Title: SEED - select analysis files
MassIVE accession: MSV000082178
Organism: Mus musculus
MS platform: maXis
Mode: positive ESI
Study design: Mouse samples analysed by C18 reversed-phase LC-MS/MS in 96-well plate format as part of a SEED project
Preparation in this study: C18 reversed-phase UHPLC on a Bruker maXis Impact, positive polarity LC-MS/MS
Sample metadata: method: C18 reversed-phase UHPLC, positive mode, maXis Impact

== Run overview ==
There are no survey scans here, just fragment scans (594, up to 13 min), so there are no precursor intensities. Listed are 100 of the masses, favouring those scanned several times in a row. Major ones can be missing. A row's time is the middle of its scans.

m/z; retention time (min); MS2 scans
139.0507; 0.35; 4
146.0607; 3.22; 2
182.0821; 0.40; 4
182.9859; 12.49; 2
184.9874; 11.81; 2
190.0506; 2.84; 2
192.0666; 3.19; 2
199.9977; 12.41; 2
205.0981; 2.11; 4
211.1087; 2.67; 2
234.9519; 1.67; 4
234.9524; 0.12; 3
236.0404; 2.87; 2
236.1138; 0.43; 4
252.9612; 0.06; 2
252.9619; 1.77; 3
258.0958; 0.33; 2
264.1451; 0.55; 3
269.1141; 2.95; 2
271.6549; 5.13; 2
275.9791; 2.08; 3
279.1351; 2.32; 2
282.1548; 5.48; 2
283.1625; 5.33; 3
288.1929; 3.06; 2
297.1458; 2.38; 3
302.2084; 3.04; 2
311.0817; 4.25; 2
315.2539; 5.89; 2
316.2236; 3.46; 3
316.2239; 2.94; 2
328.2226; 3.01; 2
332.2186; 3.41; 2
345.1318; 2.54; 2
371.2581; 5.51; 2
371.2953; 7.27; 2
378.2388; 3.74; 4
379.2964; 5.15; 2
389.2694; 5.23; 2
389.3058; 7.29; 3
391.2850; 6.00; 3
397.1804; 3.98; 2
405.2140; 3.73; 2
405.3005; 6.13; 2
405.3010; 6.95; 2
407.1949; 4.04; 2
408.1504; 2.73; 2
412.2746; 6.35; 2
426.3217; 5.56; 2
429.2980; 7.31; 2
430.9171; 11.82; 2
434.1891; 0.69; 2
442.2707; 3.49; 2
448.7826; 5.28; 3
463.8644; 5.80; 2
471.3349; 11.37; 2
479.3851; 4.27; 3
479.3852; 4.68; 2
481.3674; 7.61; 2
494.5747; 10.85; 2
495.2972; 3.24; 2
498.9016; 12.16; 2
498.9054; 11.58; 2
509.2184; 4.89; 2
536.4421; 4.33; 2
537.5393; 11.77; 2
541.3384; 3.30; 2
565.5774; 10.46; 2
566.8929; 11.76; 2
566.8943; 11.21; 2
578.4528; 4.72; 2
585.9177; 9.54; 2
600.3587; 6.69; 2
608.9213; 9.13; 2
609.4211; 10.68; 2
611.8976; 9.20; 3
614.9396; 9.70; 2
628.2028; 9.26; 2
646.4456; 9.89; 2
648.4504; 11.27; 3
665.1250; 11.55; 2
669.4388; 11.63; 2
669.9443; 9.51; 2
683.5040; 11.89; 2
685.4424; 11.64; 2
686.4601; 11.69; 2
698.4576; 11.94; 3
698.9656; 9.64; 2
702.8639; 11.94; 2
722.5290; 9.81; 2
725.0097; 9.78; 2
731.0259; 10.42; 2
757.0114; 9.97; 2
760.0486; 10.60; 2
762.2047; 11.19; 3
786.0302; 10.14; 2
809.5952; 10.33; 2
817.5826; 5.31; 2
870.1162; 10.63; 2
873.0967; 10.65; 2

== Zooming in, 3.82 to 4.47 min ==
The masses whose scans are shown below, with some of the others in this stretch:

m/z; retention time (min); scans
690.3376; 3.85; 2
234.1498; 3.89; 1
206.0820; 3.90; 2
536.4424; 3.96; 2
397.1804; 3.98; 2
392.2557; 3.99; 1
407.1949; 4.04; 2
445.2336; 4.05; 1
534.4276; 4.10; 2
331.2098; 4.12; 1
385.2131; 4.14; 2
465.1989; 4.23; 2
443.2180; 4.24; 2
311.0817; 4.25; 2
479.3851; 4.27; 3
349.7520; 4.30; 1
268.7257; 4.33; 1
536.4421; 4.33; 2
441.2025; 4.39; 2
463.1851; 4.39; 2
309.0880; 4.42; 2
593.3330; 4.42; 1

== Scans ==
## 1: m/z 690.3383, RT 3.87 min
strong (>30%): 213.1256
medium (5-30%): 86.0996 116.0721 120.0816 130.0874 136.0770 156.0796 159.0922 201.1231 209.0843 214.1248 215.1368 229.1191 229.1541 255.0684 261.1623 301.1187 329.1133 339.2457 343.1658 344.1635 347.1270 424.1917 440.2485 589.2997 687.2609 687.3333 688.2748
Low-mass fragments fit 136.0770 C8H10NO+, 130.0874 C6H12NO2+, 120.0816 C8H10N+, 116.0721 C5H10NO2+. Formula: undetermined. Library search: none.

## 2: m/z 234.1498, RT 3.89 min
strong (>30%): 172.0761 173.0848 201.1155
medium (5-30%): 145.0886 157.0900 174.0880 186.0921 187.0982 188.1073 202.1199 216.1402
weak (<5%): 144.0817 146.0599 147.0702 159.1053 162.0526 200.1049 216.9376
Composition C14H20NO2+; not identified further. Confidence 1.00. Class: Indoles and derivatives.
Peaks:
m/z 144.0817 C10H10N+
m/z 172.0761 C11H10NO+
m/z 186.0921 C12H12NO+
m/z 188.1073 C12H14NO+
m/z 216.1402 C14H18NO+

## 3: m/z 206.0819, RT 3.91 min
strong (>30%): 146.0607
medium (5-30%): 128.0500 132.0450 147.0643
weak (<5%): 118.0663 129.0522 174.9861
Ion C11H12NO3+, likely [M+H]+ of C11H11NO3; structure open. Confidence 0.75.
Peaks:
m/z 128.0500 C9H6N+
m/z 132.0450 C8H6NO+
m/z 146.0607 C9H8NO+

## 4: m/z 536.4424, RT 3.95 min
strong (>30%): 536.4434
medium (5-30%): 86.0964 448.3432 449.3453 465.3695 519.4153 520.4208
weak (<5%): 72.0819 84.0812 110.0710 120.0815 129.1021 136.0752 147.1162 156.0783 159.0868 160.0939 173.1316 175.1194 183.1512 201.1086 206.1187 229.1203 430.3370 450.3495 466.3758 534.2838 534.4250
Ion C31H58N3O4+, likely [M+H]+ of C31H57N3O4; structure open. Confidence 0.81.
Peaks:
m/z 72.0819 C4H10N+
m/z 84.0812 C5H10N+
m/z 86.0964 C5H12N+
m/z 110.0710 C5H8N3+
m/z 120.0815 C8H10N+
m/z 129.1021 C6H13N2O+
m/z 136.0752 C8H10NO+
m/z 147.1162 C11H15+
m/z 156.0783 C6H10N3O2+
m/z 183.1512 C10H19N2O+
m/z 206.1187 C12H16NO2+
m/z 229.1203 C10H17N2O4+
m/z 448.3432 C27H46NO4+
m/z 465.3695 C27H49N2O4+
m/z 519.4153 C31H55N2O4+
m/z 536.4434 C31H58N3O4+ (precursor)
Candidates for C31H57N3O4 [M+H]+, with the chance of each:
CC(CCC(=O)NCCCNCCCCN)C1CCC2C3C(O)C(O)C4CC(O)CCC4(C)C3CCC12C (in silico): 0.13
Spermidine-CA, CC(CCC(=O)NCCCNCCCCN)C1CCC2C3C(O)CC4CC(O)CCC4(C)C3CC(O)C12C (in silico): 0.03
other: 0.84

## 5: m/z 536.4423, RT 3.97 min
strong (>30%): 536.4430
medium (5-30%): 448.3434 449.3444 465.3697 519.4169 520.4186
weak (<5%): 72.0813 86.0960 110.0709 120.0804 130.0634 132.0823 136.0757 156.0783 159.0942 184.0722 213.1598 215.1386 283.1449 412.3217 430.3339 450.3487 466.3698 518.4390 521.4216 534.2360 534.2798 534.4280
Ion C31H58N3O4+, likely [M+H]+ of C31H57N3O4; structure open. Confidence 0.85.
Peaks:
m/z 72.0813 C4H10N+
m/z 86.0960 C5H12N+
m/z 110.0709 C5H8N3+
m/z 120.0804 C8H10N+
m/z 136.0757 C8H10NO+
m/z 213.1598 C11H21N2O2+
m/z 215.1386 C10H19N2O3+
m/z 412.3217 C22H42N3O4+
m/z 448.3434 C27H46NO4+
m/z 465.3697 C27H49N2O4+
m/z 519.4169 C31H55N2O4+
m/z 536.4430 C31H58N3O4+ (precursor)
Candidates for C31H57N3O4 [M+H]+, with the chance of each:
CC(CCC(=O)NCCCNCCCCN)C1CCC2C3C(O)C(O)C4CC(O)CCC4(C)C3CCC12C (in silico): 0.13
Spermidine-CA, CC(CCC(=O)NCCCNCCCCN)C1CCC2C3C(O)CC4CC(O)CCC4(C)C3CC(O)C12C (in silico): 0.03
other: 0.84

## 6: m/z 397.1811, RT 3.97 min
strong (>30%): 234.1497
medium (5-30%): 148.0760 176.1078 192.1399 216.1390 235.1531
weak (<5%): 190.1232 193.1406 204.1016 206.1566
Ion formula probably C19H29N2O5S+. Confidence 0.56.
Peaks:
m/z 148.0760 C9H10NO+
m/z 176.1078 C11H14NO+
m/z 192.1399 C12H18NO+
m/z 216.1390 C14H18NO+
m/z 234.1497 C14H20NO2+

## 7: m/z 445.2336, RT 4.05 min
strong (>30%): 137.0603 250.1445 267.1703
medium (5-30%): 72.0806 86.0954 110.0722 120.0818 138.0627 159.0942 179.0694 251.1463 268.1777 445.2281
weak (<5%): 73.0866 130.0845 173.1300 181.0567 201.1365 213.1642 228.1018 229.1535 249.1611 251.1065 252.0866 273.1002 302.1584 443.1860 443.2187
Tentatively JBIR-94, COc1cc(CCC(=O)NCCCCNC(=O)CCc2ccc(O)c(OC)c2)ccc1O (C24H32N2O6, [M+H]+). Confidence 0.66. Class: Phenols.
Peaks:
m/z 72.0806 C4H10N+
m/z 86.0954 C5H12N+
m/z 120.0818 C8H10N+
m/z 137.0603 C8H9O2+
m/z 173.1300 C8H17N2O2+
m/z 250.1445 C14H20NO3+
m/z 267.1703 C14H23N2O3+
m/z 268.1777 C11H26NO6+
Candidates for C24H32N2O6 [M+H]+, with the chance of each:
JBIR-94, COc1cc(CCC(=O)NCCCCNC(=O)CCc2ccc(O)c(OC)c2)ccc1O: 0.66
other: 0.34

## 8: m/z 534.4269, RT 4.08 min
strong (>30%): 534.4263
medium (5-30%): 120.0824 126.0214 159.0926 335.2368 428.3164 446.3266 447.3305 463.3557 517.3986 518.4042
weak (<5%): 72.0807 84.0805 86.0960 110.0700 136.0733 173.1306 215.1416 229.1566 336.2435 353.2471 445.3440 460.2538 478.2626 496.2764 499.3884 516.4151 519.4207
Ion formula probably C31H56N3O4+. Confidence 0.80.
Peaks:
m/z 72.0807 C4H10N+
m/z 84.0805 C5H10N+
m/z 86.0960 C5H12N+
m/z 120.0824 C8H10N+
m/z 159.0926 C10H11N2+
m/z 229.1566 C11H21N2O3+
m/z 335.2368 C19H31N2O3+
m/z 353.2471 C19H33N2O4+
m/z 445.3440 C27H45N2O3+
m/z 446.3266 C27H44NO4+
m/z 463.3557 C27H47N2O4+
m/z 499.3884 C31H51N2O3+
m/z 516.4151 C31H54N3O3+
m/z 517.3986 C31H53N2O4+
m/z 534.4263 C31H56N3O4+ (precursor)

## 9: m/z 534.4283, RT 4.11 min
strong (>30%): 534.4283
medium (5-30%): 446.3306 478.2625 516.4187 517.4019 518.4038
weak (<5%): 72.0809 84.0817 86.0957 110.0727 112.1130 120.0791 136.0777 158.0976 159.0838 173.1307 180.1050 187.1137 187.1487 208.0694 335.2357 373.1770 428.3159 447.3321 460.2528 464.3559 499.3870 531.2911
Ion formula probably C31H56N3O4+. Confidence 0.80.
Peaks:
m/z 72.0809 C4H10N+
m/z 84.0817 C5H10N+
m/z 86.0957 C5H12N+
m/z 112.1130 C7H14N+
m/z 158.0976 C11H12N+
m/z 187.1137 C13H15O+
m/z 187.1487 C14H19+
m/z 335.2357 C19H31N2O3+
m/z 446.3306 C27H44NO4+
m/z 516.4187 C31H54N3O3+
m/z 517.4019 C31H53N2O4+
m/z 534.4283 C31H56N3O4+ (precursor)

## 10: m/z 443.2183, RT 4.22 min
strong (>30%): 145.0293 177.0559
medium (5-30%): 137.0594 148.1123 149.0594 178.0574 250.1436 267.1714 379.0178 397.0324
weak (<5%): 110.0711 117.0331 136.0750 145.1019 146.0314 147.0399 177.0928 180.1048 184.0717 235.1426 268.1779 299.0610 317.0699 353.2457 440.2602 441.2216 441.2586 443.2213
Composition C24H31N2O6+; not identified further. Confidence 0.95. Class: Cinnamic acids and derivatives.
Peaks:
m/z 117.0331 C8H5O+
m/z 137.0594 C8H9O2+
m/z 145.0293 C9H5O2+
m/z 148.1123 C10H14N+
m/z 149.0594 C9H9O2+
m/z 177.0559 C10H9O3+
m/z 250.1436 C14H20NO3+
m/z 267.1714 C14H23N2O3+
m/z 443.2213 C24H31N2O6+ (precursor)

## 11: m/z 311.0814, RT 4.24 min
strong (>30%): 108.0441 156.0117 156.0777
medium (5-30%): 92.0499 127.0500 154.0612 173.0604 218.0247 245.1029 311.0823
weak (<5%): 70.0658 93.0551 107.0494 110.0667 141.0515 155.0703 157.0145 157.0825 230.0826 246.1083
Likely Sulfadimethoxine, COc1cc(NS(=O)(=O)c2ccc(N)cc2)nc(OC)n1 (C12H14N4O4S, [M+H]+). Confidence 0.79. Class: Benzene and substituted derivatives.
Peaks:
m/z 92.0499 C6H6N+ (*c1ccc(N)cc1)
m/z 107.0494 C7H7O+
m/z 108.0441 C6H6NO+
m/z 127.0500 C5H7N2O2+
m/z 154.0612 C6H8N3O2+ (*Nc1cc(OC)nc(OC)n1)
m/z 155.0703 C8H11O3+
m/z 156.0117 C6H6NO2S+ (*S(=O)(=O)c1ccc(N)cc1)
m/z 156.0777 C6H10N3O2+ (*Nc1cc(OC)nc(OC)n1)
m/z 218.0247 C6H8N3O4S+ (*S(=O)(=O)Nc1cc(OC)nc(OC)n1)
m/z 245.1029 C12H13N4O2+
m/z 311.0823 C12H15N4O4S+ (precursor)
Candidates for C12H14N4O4S [M+H]+, with the chance of each:
Sulfadimethoxine, COc1cc(NS(=O)(=O)c2ccc(N)cc2)nc(OC)n1: 0.79
sulphamoprine, COc1cc(OC)nc(NS(=O)(=O)c2ccc(N)cc2)n1: 0.09
Sulfadoxine, COc1ncnc(NS(=O)(=O)c2ccc(N)cc2)c1OC: 0.05
other: 0.07

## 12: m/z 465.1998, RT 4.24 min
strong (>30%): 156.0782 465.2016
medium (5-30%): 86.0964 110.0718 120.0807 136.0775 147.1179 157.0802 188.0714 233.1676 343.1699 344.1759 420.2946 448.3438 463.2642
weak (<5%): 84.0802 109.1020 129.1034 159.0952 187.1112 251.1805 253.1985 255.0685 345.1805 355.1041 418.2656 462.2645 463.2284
Ion C24H30N2NaO6+, likely [M+Na]+ of C24H30N2O6; structure open. Confidence 0.86. Class: Cinnamic acids and derivatives. This ion alone may not settle the call.
Peaks:
m/z 84.0802 C5H10N+
m/z 86.0964 C5H12N+
m/z 109.1020 C8H13+
m/z 120.0807 C8H10N+
m/z 129.1034 C6H13N2O+
m/z 136.0775 C8H10NO+
m/z 147.1179 C11H15+
m/z 156.0782 C9H11NNa+
m/z 188.0714 C11H10NO2+
m/z 251.1805 C19H23+
m/z 343.1699 C22H24NaO2+
m/z 465.2016 C24H30N2NaO6+ (precursor)

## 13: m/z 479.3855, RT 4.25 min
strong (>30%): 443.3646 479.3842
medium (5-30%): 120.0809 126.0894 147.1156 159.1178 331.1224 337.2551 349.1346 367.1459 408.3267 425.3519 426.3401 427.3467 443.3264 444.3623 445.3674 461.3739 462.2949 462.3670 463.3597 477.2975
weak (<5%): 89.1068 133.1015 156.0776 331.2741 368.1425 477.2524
Ion formula probably C28H51N2O4+. A better scan would help confirm this.

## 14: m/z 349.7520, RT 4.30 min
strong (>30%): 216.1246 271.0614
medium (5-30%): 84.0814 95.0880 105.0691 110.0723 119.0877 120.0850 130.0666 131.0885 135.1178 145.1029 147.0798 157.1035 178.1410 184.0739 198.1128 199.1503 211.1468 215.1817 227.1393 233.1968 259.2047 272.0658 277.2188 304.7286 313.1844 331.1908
Low-mass fragments fit 145.1029 C11H13+, 135.1178 C10H15+, 130.0666 C9H8N+, 84.0814 C5H10N+. Formula: undetermined. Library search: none.

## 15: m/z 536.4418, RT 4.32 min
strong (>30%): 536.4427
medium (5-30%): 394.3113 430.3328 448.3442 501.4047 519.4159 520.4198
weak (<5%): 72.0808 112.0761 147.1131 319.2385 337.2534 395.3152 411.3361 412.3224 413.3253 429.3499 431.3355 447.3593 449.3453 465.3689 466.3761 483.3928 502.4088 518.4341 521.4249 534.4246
Ion C31H58N3O4+, likely [M+H]+ of C31H57N3O4; structure open. Confidence 0.96. Class: Steroids and steroid derivatives.
Peaks:
m/z 72.0808 C4H10N+
m/z 447.3593 C27H47N2O3+
m/z 448.3442 C27H46NO4+
m/z 465.3689 C27H49N2O4+
m/z 483.3928 C31H51N2O2+
m/z 501.4047 C31H53N2O3+
m/z 518.4341 C31H56N3O3+
m/z 519.4159 C31H55N2O4+
m/z 536.4427 C31H58N3O4+ (precursor)
Candidates for C31H57N3O4 [M+H]+, with the chance of each:
CC(CCC(=O)NCCCNCCCCN)C1CCC2C3C(O)C(O)C4CC(O)CCC4(C)C3CCC12C (in silico): 0.11
Spermidine-CA, CC(CCC(=O)NCCCNCCCCN)C1CCC2C3C(O)CC4CC(O)CCC4(C)C3CC(O)C12C (in silico): 0.03
other: 0.86

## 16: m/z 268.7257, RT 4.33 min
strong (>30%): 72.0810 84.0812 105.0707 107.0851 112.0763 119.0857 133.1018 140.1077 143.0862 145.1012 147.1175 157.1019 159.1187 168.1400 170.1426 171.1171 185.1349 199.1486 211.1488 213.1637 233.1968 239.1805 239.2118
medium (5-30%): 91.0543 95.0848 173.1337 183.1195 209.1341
Formula: undetermined. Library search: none.

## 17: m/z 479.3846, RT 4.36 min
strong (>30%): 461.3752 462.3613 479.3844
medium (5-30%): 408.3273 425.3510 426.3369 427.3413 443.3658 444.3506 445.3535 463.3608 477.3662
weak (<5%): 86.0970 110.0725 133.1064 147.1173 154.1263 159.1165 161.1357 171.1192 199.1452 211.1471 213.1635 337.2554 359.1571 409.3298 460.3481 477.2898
Composition C28H51N2O4+; not identified further. Confidence 1.00. Class: Steroids and steroid derivatives.
Peaks:
m/z 86.0970 C5H12N+
m/z 147.1173 C11H15+
m/z 159.1165 C12H15+
m/z 199.1452 C10H19N2O2+
m/z 213.1635 C16H21+
m/z 408.3273 C28H42NO+
m/z 426.3369 C28H44NO2+
m/z 443.3658 C28H47N2O2+
m/z 444.3506 C28H46NO3+
m/z 461.3752 C28H49N2O3+
m/z 462.3613 C28H48NO4+
m/z 479.3844 C28H51N2O4+ (precursor)

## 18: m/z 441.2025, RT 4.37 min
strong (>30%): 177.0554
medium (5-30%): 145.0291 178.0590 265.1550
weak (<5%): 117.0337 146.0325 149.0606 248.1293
[M+H]+ of Diferuloyl putrescine (C24H28N2O6); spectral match. COc1cc(C=CC(=O)NCCCCNC(=O)C=Cc2ccc(O)c(OC)c2)ccc1O.
Peaks:
m/z 117.0337 C8H5O+
m/z 145.0291 C9H5O2+
m/z 149.0606 C9H9O2+ (*C=Cc1ccc(O)c(OC)c1)
m/z 177.0554 C10H9O3+ feruloyl acylium
m/z 248.1293 C14H18NO3+ (*CCCCNC(=O)C=Cc1ccc(O)c(OC)c1)
m/z 265.1550 C14H21N2O3+ (*NCCCCNC(=O)C=Cc1ccc(O)c(OC)c1)

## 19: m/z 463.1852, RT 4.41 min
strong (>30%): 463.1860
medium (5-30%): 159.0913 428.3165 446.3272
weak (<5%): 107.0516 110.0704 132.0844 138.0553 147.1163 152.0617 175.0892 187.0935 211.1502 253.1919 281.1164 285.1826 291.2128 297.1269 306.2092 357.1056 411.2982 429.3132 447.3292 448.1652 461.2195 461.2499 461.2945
Appears at about the same time as scan 18, and the two masses fit one molecule, C24H28N2O6, as [M+H]+ there and [M+Na]+ here. The ion is then C24H28N2NaO6+.

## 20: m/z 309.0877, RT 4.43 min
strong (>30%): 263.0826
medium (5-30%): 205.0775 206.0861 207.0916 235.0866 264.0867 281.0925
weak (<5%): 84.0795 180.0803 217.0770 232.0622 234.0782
Likely Flazin, O=C(O)c1cc2c([nH]c3ccccc32)c(-c2ccc(CO)o2)n1 (C17H12N2O4, [M+H]+). Confidence 0.81. Class: Harmala alkaloids.
Peaks:
m/z 205.0775 C14H9N2+
m/z 217.0770 C15H9N2+
m/z 235.0866 C15H11N2O+
m/z 263.0826 C16H11N2O2+
m/z 281.0925 C16H13N2O3+
Candidates for C17H12N2O4 [M+H]+, with the chance of each:
Flazin, O=C(O)c1cc2c([nH]c3ccccc32)c(-c2ccc(CO)o2)n1: 0.81
other: 0.19

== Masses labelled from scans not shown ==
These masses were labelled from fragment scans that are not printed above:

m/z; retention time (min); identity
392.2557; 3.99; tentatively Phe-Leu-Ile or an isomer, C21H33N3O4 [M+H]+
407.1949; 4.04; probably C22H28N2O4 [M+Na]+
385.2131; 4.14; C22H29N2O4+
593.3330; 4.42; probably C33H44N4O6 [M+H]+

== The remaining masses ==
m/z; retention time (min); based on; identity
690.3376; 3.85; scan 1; unknown
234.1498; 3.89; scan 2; C14H20NO2+
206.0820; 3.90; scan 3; probably C11H11NO3 [M+H]+
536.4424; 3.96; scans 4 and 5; probably C31H57N3O4 [M+H]+
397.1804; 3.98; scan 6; tentatively C19H29N2O5S+
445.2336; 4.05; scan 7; tentatively JBIR-94, C24H32N2O6 [M+H]+
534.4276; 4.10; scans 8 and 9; tentatively C31H56N3O4+
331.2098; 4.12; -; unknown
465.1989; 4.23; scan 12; probably C24H30N2O6 [M+Na]+
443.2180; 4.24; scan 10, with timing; probably [M+H]+ of the molecule that gives 465.1989 (C24H30N2O6)
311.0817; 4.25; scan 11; likely Sulfadimethoxine, C12H14N4O4S [M+H]+, often an added standard
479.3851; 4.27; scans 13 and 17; tentatively C28H51N2O4+
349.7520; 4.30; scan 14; unknown
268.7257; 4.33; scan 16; unknown
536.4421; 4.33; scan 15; probably C31H57N3O4 [M+H]+
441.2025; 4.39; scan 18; putatively Diferuloyl putrescine, C24H28N2O6 [M+H]+
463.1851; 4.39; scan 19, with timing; probably [M+Na]+ of the molecule that gives 441.2025 (putatively Diferuloyl putrescine)
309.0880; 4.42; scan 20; likely Flazin, C17H12N2O4 [M+H]+

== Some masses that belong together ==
- At 4.23 min, 2 masses probably come from one molecule, C24H30N2O6: 465.1989 [M+Na]+ and 443.2180 [M+H]+.
- At 4.39 min, 2 masses probably come from one molecule, putatively Diferuloyl putrescine (C24H28N2O6): 441.2025 [M+H]+ and 463.1851 [M+Na]+.